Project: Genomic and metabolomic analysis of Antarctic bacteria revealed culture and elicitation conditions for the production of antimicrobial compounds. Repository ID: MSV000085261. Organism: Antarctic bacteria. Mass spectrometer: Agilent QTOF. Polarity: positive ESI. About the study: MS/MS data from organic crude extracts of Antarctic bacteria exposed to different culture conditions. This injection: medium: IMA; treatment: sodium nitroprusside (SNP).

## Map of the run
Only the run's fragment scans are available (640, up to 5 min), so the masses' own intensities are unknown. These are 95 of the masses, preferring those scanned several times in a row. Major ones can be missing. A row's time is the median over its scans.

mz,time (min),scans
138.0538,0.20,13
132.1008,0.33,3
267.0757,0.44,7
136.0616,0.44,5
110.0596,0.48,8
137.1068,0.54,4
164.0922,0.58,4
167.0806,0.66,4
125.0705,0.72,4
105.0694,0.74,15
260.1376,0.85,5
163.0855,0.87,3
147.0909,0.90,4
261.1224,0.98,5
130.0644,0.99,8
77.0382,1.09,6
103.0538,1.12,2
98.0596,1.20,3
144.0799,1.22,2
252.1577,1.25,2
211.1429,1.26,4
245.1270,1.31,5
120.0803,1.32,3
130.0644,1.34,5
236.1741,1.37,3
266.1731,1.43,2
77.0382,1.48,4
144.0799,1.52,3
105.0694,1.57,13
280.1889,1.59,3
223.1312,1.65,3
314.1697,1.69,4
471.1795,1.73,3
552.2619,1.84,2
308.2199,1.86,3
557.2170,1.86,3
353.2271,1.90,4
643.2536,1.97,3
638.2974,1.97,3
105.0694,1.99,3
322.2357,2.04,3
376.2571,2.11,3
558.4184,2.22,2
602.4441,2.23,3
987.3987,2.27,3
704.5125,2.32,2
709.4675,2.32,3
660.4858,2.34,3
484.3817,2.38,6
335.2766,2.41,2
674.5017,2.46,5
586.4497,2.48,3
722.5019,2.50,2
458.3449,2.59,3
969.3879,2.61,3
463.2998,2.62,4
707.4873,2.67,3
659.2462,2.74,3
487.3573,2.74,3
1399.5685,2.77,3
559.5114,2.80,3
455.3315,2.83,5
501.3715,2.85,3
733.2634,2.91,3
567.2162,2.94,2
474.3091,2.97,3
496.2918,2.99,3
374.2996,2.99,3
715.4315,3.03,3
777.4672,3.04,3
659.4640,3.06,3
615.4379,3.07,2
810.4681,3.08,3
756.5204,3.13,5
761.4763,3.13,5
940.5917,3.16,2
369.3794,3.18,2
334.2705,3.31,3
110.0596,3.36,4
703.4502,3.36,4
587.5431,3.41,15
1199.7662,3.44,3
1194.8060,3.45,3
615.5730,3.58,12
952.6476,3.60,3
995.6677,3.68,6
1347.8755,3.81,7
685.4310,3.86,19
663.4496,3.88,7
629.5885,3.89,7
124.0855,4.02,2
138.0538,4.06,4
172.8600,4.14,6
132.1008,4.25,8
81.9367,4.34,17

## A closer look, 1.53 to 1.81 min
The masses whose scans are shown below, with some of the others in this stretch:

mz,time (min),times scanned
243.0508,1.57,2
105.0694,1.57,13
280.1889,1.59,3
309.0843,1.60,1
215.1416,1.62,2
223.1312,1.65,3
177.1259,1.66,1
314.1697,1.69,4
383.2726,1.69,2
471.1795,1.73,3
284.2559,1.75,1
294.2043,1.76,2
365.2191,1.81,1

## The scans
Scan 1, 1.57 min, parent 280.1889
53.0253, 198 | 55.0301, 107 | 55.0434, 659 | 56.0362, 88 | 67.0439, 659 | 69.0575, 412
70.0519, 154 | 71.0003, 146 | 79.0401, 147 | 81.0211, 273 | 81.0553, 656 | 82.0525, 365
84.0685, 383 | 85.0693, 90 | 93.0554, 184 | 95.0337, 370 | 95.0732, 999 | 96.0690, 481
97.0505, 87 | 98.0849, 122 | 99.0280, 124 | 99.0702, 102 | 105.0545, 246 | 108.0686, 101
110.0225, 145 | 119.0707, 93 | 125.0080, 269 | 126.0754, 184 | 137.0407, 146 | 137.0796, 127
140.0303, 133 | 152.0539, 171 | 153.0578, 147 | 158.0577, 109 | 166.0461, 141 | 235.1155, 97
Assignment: Tentative composition C16H26NO3+. This scan alone may not settle the call. Some main peaks are unassigned, so the spectrum may be mixed.

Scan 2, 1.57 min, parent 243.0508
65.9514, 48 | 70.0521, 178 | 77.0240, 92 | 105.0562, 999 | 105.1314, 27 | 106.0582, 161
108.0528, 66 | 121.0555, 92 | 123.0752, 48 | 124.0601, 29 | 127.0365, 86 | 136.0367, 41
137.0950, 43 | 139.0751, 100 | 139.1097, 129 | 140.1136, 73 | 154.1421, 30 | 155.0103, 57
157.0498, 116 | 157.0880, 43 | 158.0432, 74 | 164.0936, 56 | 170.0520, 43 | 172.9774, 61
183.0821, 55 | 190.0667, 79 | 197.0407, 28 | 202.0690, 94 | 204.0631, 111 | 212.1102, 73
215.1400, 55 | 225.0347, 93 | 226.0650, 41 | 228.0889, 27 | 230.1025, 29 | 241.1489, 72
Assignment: Tentative composition C14H8N2NaO+. Another ion of the same compound would help confirm this.

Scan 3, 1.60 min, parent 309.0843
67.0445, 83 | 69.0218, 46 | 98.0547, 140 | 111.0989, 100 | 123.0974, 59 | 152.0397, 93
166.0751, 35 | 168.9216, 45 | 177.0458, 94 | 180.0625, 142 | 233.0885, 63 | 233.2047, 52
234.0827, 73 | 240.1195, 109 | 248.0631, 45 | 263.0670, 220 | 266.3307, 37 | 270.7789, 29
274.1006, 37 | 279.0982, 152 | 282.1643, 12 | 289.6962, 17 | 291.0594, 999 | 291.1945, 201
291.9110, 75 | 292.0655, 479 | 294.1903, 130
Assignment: The ion is C17H13N2O4+. This scan alone may not settle the call.

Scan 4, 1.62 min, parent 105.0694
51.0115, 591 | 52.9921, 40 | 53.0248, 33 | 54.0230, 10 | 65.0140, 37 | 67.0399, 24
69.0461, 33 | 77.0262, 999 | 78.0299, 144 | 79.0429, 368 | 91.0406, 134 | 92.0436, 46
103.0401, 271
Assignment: Tentative composition C8H9+. This scan alone may not settle the call. Some main peaks are unassigned, so the spectrum may be mixed.

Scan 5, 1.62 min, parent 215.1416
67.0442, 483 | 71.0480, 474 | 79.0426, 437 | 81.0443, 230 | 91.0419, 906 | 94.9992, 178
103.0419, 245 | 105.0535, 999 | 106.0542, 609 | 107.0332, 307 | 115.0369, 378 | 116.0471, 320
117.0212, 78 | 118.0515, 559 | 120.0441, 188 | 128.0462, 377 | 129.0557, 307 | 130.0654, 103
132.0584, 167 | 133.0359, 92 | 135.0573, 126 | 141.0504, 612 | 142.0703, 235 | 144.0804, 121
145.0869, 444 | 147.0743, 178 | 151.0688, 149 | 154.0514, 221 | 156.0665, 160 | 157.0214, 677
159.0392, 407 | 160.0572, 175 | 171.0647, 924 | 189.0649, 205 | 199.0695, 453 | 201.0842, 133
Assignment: Low-mass fragments fit 144.0804 C10H10N+. No confident formula. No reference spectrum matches.

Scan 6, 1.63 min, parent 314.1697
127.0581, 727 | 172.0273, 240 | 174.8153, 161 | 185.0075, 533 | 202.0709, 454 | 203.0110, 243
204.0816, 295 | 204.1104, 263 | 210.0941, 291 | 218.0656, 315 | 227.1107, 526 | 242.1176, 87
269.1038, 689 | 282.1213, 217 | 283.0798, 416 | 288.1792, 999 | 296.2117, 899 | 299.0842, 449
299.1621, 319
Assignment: Tentative composition C17H25NNaO3+. Another ion of the same compound would help confirm this.

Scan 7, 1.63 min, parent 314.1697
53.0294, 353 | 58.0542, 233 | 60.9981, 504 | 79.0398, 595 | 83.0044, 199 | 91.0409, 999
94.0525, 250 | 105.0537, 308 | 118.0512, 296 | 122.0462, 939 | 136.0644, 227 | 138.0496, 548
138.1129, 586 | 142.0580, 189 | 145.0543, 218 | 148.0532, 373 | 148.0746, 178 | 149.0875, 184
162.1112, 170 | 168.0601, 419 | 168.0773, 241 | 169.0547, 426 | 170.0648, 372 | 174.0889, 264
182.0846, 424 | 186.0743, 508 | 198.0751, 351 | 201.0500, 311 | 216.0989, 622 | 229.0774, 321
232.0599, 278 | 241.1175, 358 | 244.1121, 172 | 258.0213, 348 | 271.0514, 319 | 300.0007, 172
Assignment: Low-mass fragments fit 105.0537 C4H9O3+. No confident formula. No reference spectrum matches.

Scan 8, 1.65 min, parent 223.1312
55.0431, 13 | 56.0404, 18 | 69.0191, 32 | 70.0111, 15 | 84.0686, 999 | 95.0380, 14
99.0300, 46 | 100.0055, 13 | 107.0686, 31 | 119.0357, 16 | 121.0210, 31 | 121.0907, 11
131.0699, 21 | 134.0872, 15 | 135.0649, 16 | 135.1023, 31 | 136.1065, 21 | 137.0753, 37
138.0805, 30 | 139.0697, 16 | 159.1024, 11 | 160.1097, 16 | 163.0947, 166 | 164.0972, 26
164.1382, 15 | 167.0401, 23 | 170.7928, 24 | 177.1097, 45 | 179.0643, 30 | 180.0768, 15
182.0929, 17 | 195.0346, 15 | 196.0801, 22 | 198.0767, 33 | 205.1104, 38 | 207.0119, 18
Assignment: Tentative composition C11H20NaO3+. Another ion of the same compound would help confirm this. Some main peaks are unassigned, so the spectrum may be mixed.

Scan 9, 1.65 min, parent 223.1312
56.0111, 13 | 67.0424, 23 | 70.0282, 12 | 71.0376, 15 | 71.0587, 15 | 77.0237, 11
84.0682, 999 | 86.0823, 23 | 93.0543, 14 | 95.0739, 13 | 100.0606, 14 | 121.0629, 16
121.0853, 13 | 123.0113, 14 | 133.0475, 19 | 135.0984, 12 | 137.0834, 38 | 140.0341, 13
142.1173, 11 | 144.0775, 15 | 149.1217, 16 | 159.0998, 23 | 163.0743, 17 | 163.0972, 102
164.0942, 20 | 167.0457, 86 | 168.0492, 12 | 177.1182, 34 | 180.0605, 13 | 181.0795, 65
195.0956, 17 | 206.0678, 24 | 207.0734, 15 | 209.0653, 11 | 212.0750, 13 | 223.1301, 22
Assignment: Tentative composition C11H20NaO3+. Another ion of the same compound would help confirm this. Some main peaks are unassigned, so the spectrum may be mixed.

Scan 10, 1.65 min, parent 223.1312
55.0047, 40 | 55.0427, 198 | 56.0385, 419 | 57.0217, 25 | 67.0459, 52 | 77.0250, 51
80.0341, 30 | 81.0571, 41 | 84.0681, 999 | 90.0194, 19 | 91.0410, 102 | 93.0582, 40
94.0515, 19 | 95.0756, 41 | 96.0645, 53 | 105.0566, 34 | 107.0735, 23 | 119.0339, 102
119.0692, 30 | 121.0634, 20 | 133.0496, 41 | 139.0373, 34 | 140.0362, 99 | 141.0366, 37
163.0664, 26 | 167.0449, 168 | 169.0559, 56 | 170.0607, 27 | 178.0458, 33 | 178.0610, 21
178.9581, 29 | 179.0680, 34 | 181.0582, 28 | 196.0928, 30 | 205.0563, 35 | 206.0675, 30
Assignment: Tentative composition C11H20NaO3+. Another ion of the same compound would help confirm this. Some main peaks are unassigned, so the spectrum may be mixed.

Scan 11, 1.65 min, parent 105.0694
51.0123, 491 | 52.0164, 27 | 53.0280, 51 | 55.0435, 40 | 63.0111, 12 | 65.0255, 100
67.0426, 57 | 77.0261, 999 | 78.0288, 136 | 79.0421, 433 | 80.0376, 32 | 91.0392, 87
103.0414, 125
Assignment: Tentative composition C8H9+. This scan alone may not settle the call. Some main peaks are unassigned, so the spectrum may be mixed.

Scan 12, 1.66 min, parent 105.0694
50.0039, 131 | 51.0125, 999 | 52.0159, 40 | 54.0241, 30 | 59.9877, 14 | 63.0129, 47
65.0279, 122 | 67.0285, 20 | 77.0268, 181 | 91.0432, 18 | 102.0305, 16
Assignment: Tentative composition C8H9+. This scan alone may not settle the call. Some main peaks are unassigned, so the spectrum may be mixed.

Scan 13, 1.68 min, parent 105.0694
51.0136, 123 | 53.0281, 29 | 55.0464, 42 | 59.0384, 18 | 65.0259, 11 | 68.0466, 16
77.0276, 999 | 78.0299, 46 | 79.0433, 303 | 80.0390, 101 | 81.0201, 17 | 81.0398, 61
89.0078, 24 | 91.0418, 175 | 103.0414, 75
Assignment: Tentative composition C8H9+. This scan alone may not settle the call. Some main peaks are unassigned, so the spectrum may be mixed.

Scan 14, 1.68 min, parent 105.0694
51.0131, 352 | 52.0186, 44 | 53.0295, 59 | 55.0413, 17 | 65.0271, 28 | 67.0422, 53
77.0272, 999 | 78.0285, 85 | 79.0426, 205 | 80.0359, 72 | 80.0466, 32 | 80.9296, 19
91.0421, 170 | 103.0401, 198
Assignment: Tentative composition C8H9+. This scan alone may not settle the call. Some main peaks are unassigned, so the spectrum may be mixed.

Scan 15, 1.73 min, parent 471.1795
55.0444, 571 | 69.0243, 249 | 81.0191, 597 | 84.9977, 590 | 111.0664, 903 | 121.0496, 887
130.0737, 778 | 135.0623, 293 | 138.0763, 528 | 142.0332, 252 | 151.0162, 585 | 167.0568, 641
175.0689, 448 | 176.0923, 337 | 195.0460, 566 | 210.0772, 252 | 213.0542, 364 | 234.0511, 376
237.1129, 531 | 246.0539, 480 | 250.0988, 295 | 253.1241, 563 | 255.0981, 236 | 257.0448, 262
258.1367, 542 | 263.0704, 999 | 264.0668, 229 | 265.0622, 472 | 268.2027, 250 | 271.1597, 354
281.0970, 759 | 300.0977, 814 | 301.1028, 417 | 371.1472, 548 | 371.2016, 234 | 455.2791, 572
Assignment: Likely CC(O)CC(=O)OC(C)CC(=O)OC(C)CC(=O)OC(C)CC(=O)OC(C)CC(=O)O (C20H32O11, [M+Na]+). Confidence 0.71. Likely class: Carboxylic acids and derivatives. This scan alone may not settle the call.
Possible structures for C20H32O11 [M+Na]+ (probability):
71% CC(O)CC(=O)OC(C)CC(=O)OC(C)CC(=O)OC(C)CC(=O)OC(C)CC(=O)O
29% none of these
Annotated peaks:
281.0970: C12H18NaO6+
263.0704: C8H16NaO8+
257.0448: C14H9O5+
237.1129: C13H17O4+
213.0542: C13H9O3+
121.0496: C4H9O4+

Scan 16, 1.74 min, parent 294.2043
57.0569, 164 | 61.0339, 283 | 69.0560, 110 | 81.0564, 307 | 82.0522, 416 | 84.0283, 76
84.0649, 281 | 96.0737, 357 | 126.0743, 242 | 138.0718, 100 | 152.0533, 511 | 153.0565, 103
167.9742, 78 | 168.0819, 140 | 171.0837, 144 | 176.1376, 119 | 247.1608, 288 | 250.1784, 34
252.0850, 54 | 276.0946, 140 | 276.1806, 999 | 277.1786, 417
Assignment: Tentative composition C17H28NO3+. This scan alone may not settle the call.

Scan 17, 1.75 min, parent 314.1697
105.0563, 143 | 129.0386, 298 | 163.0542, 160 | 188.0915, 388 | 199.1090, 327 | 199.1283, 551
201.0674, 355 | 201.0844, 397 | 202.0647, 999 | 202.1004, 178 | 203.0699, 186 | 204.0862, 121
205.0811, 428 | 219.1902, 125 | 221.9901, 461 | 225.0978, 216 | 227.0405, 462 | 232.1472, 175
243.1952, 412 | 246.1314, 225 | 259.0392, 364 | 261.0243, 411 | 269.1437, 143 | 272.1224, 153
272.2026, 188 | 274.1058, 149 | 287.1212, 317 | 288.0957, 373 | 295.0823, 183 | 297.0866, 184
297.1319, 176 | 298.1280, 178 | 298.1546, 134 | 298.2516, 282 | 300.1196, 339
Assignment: Tentative composition C17H25NNaO3+. Another ion of the same compound would help confirm this.

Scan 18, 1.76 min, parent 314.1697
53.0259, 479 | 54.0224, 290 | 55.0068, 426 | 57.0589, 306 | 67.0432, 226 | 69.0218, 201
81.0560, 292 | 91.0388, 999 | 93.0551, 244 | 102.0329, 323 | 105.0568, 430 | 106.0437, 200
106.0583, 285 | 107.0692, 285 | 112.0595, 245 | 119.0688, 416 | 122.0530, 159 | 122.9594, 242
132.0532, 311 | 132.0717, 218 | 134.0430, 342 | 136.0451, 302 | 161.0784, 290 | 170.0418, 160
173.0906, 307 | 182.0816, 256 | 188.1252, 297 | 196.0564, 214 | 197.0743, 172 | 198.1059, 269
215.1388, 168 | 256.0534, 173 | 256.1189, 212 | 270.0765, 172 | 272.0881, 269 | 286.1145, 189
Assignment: Tentative composition C17H25NNaO3+. Another ion of the same compound would help confirm this. Some main peaks are unassigned, so the spectrum may be mixed.

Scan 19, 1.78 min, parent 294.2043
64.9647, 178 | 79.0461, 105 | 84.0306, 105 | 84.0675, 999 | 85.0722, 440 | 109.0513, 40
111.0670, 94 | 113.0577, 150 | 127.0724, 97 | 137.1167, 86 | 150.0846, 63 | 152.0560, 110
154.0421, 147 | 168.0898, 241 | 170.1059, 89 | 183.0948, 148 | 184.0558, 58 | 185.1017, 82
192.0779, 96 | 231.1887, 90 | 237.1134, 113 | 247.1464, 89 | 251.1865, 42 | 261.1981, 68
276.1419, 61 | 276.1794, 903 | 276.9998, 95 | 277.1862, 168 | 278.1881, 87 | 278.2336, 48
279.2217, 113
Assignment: Tentative composition C17H28NO3+. This scan alone may not settle the call.

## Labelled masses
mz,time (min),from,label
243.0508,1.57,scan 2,tentatively C14H8N2NaO+
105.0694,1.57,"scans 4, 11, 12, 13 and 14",tentatively C8H9+ (the spectrum may be mixed)
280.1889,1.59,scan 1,tentatively C16H26NO3+ (the spectrum may be mixed)
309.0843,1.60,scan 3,probably C17H13N2O4+
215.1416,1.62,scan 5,not assigned
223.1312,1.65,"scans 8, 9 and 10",tentatively C11H20NaO3+ (the spectrum may be mixed)
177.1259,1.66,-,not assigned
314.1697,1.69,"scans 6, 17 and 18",tentatively C17H25NNaO3+
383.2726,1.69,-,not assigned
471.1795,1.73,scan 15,"likely CC(O)CC(=O)OC(C)CC(=O)OC(C)CC(=O)OC(C)CC(=O)OC(C)CC(=O)O, C20H32O11 [M+Na]+"
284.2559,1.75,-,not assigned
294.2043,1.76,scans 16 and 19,tentatively C17H28NO3+
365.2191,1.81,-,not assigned